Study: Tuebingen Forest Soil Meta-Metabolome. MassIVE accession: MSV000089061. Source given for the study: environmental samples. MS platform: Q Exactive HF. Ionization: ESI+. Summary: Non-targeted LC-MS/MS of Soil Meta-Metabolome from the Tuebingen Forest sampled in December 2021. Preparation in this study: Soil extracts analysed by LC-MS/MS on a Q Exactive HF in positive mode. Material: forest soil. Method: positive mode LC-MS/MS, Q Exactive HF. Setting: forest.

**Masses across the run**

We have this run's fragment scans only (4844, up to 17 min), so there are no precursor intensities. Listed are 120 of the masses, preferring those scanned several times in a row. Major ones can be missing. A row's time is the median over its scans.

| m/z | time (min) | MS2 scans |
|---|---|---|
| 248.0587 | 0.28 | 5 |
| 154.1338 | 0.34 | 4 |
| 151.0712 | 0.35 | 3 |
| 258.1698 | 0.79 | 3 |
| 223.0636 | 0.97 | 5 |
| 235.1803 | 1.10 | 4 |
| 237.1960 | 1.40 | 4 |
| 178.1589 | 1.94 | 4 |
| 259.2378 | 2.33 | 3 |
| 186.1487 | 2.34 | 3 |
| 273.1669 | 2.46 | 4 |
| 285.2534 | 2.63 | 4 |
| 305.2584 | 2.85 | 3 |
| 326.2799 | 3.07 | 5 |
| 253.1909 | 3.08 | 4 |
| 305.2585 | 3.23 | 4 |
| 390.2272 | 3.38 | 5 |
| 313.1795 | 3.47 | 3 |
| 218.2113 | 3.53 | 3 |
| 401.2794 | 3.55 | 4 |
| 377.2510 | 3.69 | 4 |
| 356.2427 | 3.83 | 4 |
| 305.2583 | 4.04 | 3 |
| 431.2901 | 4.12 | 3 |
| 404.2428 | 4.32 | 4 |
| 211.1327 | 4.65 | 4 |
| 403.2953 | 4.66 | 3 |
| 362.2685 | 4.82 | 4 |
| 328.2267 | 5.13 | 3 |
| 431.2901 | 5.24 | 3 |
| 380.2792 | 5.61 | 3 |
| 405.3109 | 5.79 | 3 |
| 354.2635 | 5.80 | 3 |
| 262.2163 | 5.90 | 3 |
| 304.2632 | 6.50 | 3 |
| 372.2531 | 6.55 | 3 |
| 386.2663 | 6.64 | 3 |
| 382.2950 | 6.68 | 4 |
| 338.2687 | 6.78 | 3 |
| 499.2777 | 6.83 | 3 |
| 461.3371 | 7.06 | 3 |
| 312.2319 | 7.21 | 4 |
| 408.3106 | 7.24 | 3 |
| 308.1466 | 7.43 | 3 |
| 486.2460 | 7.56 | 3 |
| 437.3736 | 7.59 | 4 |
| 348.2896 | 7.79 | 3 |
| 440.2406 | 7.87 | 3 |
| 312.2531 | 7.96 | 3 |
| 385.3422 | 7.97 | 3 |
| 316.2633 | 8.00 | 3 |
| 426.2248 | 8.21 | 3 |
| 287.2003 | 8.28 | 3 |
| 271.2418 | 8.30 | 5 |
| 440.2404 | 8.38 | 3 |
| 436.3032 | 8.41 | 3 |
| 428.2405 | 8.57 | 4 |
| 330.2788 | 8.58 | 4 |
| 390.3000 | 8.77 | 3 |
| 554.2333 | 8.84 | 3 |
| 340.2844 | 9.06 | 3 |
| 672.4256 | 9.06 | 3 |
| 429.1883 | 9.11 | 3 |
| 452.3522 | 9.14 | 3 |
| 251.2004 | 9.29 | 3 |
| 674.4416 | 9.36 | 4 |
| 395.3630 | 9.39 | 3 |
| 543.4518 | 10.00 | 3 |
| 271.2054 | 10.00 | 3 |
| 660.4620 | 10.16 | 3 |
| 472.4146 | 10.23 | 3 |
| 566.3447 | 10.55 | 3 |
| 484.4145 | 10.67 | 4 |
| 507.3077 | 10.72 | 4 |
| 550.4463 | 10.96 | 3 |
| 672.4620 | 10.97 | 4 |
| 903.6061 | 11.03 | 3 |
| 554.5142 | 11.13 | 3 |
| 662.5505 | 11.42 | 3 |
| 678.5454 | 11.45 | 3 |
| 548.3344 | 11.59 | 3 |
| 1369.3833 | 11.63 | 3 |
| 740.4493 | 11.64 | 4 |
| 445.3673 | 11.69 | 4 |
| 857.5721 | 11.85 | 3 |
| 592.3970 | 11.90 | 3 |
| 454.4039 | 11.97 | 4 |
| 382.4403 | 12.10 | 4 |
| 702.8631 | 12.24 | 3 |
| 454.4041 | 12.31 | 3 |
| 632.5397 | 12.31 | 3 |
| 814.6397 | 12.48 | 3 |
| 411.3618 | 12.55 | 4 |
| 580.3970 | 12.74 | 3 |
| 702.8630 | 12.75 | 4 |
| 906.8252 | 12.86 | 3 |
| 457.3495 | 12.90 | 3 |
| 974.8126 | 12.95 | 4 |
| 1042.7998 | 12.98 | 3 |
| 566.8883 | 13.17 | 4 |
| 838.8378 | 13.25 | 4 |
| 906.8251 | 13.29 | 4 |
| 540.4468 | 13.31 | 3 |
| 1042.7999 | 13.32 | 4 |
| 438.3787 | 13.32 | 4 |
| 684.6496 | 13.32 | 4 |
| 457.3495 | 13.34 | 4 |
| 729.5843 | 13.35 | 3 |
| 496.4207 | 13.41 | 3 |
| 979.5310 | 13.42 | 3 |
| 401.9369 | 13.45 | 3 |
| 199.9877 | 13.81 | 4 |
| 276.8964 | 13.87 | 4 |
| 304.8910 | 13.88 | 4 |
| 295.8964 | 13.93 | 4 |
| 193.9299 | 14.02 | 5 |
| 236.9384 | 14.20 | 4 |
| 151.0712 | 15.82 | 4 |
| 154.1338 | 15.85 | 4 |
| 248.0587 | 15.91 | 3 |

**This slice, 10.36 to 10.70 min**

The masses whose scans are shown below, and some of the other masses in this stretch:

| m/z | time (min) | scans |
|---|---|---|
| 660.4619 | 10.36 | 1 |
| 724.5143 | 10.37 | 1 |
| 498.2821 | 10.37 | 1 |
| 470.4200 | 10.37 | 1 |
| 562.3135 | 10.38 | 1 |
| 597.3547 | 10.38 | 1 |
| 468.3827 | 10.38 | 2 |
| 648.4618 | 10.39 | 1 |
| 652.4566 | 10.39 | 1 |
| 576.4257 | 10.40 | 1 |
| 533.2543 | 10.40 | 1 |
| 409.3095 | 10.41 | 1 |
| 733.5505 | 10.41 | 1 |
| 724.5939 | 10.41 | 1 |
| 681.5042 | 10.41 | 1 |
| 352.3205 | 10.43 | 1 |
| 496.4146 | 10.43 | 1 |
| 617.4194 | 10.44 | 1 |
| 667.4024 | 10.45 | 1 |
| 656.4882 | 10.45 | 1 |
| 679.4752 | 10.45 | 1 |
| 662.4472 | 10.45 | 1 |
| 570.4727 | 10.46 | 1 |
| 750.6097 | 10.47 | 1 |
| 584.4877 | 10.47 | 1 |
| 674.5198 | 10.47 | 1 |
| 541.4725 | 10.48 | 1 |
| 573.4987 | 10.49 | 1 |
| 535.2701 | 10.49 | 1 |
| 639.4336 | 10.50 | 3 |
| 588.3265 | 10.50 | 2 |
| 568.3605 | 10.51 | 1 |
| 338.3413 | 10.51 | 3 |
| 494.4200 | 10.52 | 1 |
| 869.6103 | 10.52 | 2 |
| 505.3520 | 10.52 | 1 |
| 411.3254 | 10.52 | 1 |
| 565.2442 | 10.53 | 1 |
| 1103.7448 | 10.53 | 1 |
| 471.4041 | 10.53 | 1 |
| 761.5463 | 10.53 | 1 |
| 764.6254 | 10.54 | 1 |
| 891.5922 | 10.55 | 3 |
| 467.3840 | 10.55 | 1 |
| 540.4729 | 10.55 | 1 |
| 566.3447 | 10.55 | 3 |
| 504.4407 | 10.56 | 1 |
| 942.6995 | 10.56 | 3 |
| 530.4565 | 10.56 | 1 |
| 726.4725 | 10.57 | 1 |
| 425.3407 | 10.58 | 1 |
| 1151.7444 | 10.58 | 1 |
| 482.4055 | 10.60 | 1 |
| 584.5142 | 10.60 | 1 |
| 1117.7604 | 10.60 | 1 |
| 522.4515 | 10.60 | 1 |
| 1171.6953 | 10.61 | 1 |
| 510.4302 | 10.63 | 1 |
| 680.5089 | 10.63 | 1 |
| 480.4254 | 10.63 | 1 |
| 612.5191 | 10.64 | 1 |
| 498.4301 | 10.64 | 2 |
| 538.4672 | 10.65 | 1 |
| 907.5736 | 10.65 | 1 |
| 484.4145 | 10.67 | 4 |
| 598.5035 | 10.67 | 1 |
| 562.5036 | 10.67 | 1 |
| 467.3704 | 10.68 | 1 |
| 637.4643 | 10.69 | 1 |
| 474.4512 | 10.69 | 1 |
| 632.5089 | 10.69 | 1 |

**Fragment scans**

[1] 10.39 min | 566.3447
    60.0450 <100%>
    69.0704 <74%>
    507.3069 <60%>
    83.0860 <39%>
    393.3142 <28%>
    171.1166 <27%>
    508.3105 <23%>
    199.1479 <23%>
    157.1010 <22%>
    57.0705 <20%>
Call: Low-mass fragments fit 171.1166 C13H15+, 157.1010 C12H13+, 83.0860 C6H11+.

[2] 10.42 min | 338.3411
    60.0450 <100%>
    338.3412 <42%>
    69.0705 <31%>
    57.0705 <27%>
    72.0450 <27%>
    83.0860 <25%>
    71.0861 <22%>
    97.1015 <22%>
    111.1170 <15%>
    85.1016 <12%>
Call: C22H44NO+; most likely C22H43NO as [M+H]+. No structure assigned. Confidence 0.90.
Candidates for C22H43NO [M+H]+, with the chance of each:
- N-[(E,7R,11R)-3,7,11,15-tetramethylhexadec-2-enyl]acetamide, CC(=O)NCC=C(C)CCCC(C)CCCC(C)CCCC(C)C (28%)
- CCCCCCCCC=CCCCCCCCCCCNC(C)=O (in silico) (8%)
- not listed (64%)
Assigned peaks:
- 338.3412 = C22H44NO+ (precursor)
- 111.1170 = C8H15+
- 97.1015 = C7H13+
- 85.1016 = C6H13+
- 83.0860 = C6H11+
- 72.0450 = C3H6NO+
- 71.0861 = C5H11+
- 69.0705 = C5H9+
- 60.0450 = C2H6NO+
- 57.0705 = C4H9+

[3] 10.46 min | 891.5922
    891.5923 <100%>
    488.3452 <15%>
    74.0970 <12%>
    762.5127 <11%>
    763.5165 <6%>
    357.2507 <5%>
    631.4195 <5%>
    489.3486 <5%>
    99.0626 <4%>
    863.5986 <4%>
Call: Mass differences fit CO to 863.5986.

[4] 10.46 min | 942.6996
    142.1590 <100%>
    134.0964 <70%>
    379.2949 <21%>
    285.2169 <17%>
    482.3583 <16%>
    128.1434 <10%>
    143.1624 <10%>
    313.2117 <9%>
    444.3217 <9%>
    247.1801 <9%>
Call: Low-mass fragments fit 142.1590 C9H20N+, 134.0964 C9H12N+, 128.1434 C8H18N+.

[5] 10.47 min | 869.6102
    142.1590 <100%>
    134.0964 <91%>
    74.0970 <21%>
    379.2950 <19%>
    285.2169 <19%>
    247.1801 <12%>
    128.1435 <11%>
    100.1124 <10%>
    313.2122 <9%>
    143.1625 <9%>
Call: Low-mass fragments fit 142.1590 C9H20N+, 134.0964 C9H12N+, 128.1435 C8H18N+, 100.1124 C6H14N+.

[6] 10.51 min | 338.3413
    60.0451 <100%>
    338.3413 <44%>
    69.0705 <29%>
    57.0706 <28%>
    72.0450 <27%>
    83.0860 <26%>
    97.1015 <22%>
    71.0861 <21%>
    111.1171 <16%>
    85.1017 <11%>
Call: C22H44NO+; most likely C22H43NO as [M+H]+. No structure assigned. Confidence 0.90.
Candidates for C22H43NO [M+H]+, with the chance of each:
- N-[(E,7R,11R)-3,7,11,15-tetramethylhexadec-2-enyl]acetamide, CC(=O)NCC=C(C)CCCC(C)CCCC(C)CCCC(C)C (28%)
- CCCCCCCCC=CCCCCCCCCCCNC(C)=O (in silico) (8%)
- not listed (64%)
Assigned peaks:
- 338.3413 = C22H44NO+ (precursor)
- 111.1171 = C8H15+
- 97.1015 = C7H13+
- 85.1017 = C6H13+
- 83.0860 = C6H11+
- 72.0450 = C3H6NO+
- 71.0861 = C5H11+
- 69.0705 = C5H9+
- 60.0451 = C2H6NO+
- 57.0706 = C4H9+

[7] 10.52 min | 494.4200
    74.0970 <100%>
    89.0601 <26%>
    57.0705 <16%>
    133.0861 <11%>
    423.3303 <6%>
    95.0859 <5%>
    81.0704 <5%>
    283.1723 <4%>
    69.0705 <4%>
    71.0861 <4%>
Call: Best ion formula, uncertain: C30H56NO4+. Confidence 0.81.
Assigned peaks:
- 95.0859 = C7H11+
- 81.0704 = C6H9+
- 74.0970 = C4H12N+
- 69.0705 = C5H9+
- 57.0705 = C4H9+

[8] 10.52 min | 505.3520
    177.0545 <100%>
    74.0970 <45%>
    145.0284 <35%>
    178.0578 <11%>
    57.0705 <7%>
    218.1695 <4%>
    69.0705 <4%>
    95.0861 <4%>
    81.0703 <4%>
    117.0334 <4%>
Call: Composition C30H49O6+; not identified further. Confidence 0.98.
Assigned peaks:
- 177.0545 = C10H9O3+
- 145.0284 = C9H5O2+
- 69.0705 = C5H9+
- 57.0705 = C4H9+

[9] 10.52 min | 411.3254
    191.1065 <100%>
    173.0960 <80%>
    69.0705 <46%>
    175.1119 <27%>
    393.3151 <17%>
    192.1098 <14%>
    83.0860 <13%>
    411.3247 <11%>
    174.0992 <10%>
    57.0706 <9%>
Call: C28H43O2+; most likely C28H42O2 as [M+H]+. No structure assigned. Confidence 0.87.
Candidates, with the chance of each:
- CC(C)C(C)C=CC(C)C1CCC2C3=C(CCC21C)C1(C)CCC(O)CC1=CC3=O as [M+H]+ (44%)
- Ergosterol peroxide, CC(C)C(C)C=CC(C)C1CCC2C1(C)CCC1C23C=CC2(CC(O)CCC12C)OO3 as [M+H-H2O]+ (4%)
- not listed (52%)
Assigned peaks:
- 411.3247 = C28H43O2+ (precursor)
- 393.3151 = C28H41O+
- 191.1065 = C12H15O2+
- 175.1119 = C12H15O+
- 173.0960 = C12H13O+
- 83.0860 = C6H11+
- 69.0705 = C5H9+
- 57.0706 = C4H9+

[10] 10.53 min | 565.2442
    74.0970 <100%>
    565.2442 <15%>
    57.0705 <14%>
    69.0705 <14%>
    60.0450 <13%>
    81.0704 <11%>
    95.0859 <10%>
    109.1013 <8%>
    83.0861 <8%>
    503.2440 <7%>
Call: Low-mass fragments fit 109.1013 C8H13+, 95.0859 C7H11+.

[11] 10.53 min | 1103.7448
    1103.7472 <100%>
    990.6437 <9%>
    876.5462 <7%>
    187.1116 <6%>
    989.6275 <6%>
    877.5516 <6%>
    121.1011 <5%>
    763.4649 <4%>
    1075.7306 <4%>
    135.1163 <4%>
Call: Unassigned.

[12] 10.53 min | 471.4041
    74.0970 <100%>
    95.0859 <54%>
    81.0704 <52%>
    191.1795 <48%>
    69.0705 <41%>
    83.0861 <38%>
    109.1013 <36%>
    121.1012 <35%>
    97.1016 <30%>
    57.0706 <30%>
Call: Best ion formula, uncertain: C28H55O5+. Another ion of the same compound would help confirm this. Confidence 0.69.
Assigned peaks:
- 191.1795 = C14H23+
- 109.1013 = C8H13+
- 97.1016 = C7H13+
- 95.0859 = C7H11+
- 83.0861 = C6H11+
- 81.0704 = C6H9+
- 69.0705 = C5H9+
- 57.0706 = C4H9+

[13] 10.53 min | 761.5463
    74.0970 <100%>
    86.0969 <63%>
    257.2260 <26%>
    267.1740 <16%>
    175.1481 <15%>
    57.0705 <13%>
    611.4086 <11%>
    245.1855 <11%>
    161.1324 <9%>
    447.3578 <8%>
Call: Low-mass fragments fit 161.1324 C12H17+, 86.0969 C5H12N+. Possible markers: 86.0969 (leucine or isoleucine immonium).

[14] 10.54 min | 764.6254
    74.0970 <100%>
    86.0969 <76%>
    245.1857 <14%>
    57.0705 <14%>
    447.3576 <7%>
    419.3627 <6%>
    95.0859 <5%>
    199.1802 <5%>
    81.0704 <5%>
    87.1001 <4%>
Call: Low-mass fragments fit 95.0859 C7H11+, 86.0969 C5H12N+. Possible markers: 86.0969 (leucine or isoleucine immonium).

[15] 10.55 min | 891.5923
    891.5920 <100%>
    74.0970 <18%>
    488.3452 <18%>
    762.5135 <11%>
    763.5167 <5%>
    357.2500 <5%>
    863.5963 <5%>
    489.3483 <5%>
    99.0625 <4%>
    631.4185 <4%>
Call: No confident match or formula.

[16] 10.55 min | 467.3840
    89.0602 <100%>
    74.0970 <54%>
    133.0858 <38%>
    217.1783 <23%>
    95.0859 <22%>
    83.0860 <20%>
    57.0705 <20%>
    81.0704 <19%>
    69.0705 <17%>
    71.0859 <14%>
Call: Low-mass fragments fit 95.0859 C7H11+, 89.0602 C4H9O2+, 83.0860 C6H11+, 71.0859 C5H11+. Possible markers: 89.0602 (polyethylene glycol unit).

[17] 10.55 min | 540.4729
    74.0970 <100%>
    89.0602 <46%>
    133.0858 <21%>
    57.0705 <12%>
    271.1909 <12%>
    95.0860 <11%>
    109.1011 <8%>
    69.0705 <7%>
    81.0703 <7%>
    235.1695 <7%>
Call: Low-mass fragments fit 109.1011 C8H13+, 95.0860 C7H11+, 89.0602 C4H9O2+, 81.0703 C6H9+. Possible markers: 89.0602 (polyethylene glycol unit).

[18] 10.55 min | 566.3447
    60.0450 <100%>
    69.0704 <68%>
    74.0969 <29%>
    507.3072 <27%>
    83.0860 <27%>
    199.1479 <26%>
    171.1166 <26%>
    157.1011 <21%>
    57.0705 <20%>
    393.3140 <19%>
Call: Low-mass fragments fit 171.1166 C13H15+, 157.1011 C12H13+, 83.0860 C6H11+.

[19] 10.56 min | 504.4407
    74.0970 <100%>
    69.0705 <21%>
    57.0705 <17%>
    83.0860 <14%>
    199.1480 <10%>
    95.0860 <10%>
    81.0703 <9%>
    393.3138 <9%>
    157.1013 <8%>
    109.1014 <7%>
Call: Best ion formula, uncertain: C32H58NO3+. Confidence 0.57.
Assigned peaks:
- 199.1480 = C15H19+
- 157.1013 = C12H13+
- 109.1014 = C8H13+
- 95.0860 = C7H11+
- 83.0860 = C6H11+
- 81.0703 = C6H9+
- 69.0705 = C5H9+
- 57.0705 = C4H9+

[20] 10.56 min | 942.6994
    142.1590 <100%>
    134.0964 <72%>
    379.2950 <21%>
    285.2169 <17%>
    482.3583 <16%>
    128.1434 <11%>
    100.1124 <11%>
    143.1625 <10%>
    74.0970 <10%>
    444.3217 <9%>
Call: Low-mass fragments fit 142.1590 C9H20N+, 134.0964 C9H12N+, 128.1434 C8H18N+, 100.1124 C6H14N+.

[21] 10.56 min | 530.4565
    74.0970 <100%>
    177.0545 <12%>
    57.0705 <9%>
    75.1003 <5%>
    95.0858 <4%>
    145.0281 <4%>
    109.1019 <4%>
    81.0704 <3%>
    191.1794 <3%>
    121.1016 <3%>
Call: Composition C34H60NO3+; not identified further. Confidence 0.99.
Assigned peaks:
- 177.0545 = C10H9O3+
- 57.0705 = C4H9+

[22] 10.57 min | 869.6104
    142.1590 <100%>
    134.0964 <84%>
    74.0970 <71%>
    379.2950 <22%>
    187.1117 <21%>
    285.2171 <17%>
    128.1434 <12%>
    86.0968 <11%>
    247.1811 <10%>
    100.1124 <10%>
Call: Low-mass fragments fit 142.1590 C9H20N+, 134.0964 C9H12N+, 128.1434 C8H18N+, 100.1124 C6H14N+, 86.0968 C5H12N+.

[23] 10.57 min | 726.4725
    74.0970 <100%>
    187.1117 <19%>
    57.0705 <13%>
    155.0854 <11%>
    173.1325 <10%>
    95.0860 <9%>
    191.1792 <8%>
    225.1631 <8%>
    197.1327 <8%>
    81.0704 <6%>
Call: Low-mass fragments fit 155.0854 C12H11+, 95.0860 C7H11+.

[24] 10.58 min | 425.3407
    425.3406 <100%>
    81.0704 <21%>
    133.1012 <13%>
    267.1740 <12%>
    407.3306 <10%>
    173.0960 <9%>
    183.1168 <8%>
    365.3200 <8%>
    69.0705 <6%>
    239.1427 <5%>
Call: Composition C29H45O2+; not identified further. Confidence 1.00. Likely class: Steroids and steroid derivatives.
Assigned peaks:
- 425.3406 = C29H45O2+ (precursor)
- 407.3306 = C29H43O+
- 365.3200 = C27H41+
- 267.1740 = C19H23O+
- 239.1427 = C17H19O+
- 183.1168 = C14H15+
- 173.0960 = C12H13O+
- 81.0704 = C6H9+
- 69.0705 = C5H9+

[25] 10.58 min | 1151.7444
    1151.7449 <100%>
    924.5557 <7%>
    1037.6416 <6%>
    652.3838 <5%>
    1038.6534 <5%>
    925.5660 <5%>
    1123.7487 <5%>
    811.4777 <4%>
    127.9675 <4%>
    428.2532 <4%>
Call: Mass differences fit CO to 1123.7487.

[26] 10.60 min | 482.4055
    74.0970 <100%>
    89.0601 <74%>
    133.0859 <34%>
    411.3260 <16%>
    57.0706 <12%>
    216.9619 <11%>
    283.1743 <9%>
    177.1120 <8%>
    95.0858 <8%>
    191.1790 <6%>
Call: Composition C25H56NO7+; not identified further. A better scan would help confirm this. Confidence 0.92.
Assigned peaks:
- 283.1743 = C12H27O7+
- 191.1790 = C14H23+
- 95.0858 = C7H11+
- 57.0706 = C4H9+

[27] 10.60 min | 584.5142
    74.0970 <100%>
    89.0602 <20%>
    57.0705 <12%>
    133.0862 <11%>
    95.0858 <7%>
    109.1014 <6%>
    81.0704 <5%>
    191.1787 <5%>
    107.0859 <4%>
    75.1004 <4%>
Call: Low-mass fragments fit 109.1014 C8H13+, 95.0858 C7H11+, 89.0602 C4H9O2+, 81.0704 C6H9+. Possible markers: 89.0602 (polyethylene glycol unit).

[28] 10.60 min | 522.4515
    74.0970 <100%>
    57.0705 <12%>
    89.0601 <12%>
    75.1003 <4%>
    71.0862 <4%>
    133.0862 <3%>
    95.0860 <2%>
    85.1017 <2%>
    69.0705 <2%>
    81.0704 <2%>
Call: Best ion formula, uncertain: C32H60NO4+. Another ion of the same compound would help confirm this. Confidence 0.55.
Assigned peaks:
- 74.0970 = C4H12N+
- 57.0705 = C4H9+

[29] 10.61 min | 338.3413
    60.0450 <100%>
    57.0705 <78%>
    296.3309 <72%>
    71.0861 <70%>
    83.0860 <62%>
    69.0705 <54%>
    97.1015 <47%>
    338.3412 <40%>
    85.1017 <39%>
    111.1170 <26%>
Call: C22H44NO+; most likely C22H43NO as [M+H]+. No structure assigned. Confidence 0.89.
Candidates for C22H43NO [M+H]+, with the chance of each:
- N-[(E,7R,11R)-3,7,11,15-tetramethylhexadec-2-enyl]acetamide, CC(=O)NCC=C(C)CCCC(C)CCCC(C)CCCC(C)C (28%)
- CCCCCCCCC=CCCCCCCCCCCNC(C)=O (in silico) (8%)
- not listed (64%)
Assigned peaks:
- 338.3412 = C22H44NO+ (precursor)
- 296.3309 = C20H42N+
- 111.1170 = C8H15+
- 97.1015 = C7H13+
- 85.1017 = C6H13+
- 83.0860 = C6H11+
- 71.0861 = C5H11+
- 69.0705 = C5H9+
- 60.0450 = C2H6NO+
- 57.0705 = C4H9+

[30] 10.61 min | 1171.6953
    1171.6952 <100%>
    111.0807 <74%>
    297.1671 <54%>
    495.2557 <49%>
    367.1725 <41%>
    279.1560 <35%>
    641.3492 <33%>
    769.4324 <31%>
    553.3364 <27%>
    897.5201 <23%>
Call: Low-mass fragments fit 111.0807 C7H11O+.

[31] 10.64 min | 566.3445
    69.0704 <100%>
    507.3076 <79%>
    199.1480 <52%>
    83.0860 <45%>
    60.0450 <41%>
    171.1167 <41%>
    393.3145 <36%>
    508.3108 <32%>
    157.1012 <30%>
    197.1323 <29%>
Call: Low-mass fragments fit 171.1167 C13H15+, 157.1012 C12H13+, 83.0860 C6H11+.

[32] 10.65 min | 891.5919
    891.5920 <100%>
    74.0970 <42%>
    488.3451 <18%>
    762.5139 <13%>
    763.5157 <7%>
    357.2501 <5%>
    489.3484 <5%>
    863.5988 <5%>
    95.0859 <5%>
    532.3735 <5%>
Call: Mass differences fit CO to 863.5988. Low-mass fragments fit 95.0859 C7H11+.

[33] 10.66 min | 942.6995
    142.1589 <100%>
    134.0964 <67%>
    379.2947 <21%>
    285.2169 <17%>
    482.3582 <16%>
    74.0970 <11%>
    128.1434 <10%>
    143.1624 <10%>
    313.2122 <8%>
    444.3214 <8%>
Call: Low-mass fragments fit 142.1589 C9H20N+, 134.0964 C9H12N+, 128.1434 C8H18N+.

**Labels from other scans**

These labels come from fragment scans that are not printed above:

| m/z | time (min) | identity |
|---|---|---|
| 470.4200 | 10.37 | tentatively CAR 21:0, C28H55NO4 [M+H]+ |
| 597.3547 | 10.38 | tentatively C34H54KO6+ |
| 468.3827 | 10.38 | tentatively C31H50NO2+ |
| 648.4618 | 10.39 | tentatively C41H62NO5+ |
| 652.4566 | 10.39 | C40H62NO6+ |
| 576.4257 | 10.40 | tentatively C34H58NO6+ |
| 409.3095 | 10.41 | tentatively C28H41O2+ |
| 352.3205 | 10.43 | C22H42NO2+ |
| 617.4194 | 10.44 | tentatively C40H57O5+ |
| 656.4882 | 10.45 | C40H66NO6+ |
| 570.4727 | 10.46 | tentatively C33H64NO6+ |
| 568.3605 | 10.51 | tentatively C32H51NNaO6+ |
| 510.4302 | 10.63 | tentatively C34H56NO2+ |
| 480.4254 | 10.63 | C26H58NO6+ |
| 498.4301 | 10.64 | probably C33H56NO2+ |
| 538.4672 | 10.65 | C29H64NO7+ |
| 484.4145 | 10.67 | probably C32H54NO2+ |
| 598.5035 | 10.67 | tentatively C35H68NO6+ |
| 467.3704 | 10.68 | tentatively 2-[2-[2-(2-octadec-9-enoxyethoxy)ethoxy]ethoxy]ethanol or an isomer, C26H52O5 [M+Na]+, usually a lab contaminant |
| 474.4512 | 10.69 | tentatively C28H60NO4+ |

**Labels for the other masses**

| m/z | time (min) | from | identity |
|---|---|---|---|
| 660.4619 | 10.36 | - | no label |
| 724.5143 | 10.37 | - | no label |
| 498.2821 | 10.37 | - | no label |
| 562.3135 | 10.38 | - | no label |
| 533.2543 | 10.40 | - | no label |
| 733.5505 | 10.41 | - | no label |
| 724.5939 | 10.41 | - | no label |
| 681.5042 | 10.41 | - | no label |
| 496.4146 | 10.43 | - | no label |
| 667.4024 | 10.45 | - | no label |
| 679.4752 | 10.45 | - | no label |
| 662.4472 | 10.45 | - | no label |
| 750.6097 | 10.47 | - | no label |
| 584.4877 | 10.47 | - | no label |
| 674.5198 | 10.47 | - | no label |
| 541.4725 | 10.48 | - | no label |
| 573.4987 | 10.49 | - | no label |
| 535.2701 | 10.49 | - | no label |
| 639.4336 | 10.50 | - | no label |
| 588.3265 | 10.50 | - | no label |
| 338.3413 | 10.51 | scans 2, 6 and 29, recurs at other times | probably C22H43NO [M+H]+ (perhaps background, or a peak's tail) |
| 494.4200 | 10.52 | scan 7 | tentatively C30H56NO4+ |
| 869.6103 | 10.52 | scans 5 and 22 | no label |
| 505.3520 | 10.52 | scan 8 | C30H49O6+ |
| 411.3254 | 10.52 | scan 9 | probably C28H42O2 [M+H]+ |
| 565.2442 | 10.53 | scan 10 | no label |
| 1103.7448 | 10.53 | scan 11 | no label |
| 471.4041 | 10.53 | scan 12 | tentatively C28H55O5+ |
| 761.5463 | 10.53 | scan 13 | no label |
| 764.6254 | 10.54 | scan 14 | no label |
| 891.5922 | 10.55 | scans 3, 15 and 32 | no label |
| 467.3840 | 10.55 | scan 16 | no label |
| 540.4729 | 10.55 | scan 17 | no label |
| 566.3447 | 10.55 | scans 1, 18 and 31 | no label |
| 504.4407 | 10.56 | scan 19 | tentatively C32H58NO3+ |
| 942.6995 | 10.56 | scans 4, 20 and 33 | no label |
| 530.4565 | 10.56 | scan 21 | C34H60NO3+ |
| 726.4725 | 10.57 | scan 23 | no label |
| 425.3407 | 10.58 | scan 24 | C29H45O2+ |
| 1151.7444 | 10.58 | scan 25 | no label |
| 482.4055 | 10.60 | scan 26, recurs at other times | probably C25H56NO7+ (perhaps background, or a peak's tail) |
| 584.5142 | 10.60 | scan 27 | no label |
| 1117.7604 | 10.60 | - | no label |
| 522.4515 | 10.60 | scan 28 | tentatively C32H60NO4+ |
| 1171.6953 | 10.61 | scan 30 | no label |
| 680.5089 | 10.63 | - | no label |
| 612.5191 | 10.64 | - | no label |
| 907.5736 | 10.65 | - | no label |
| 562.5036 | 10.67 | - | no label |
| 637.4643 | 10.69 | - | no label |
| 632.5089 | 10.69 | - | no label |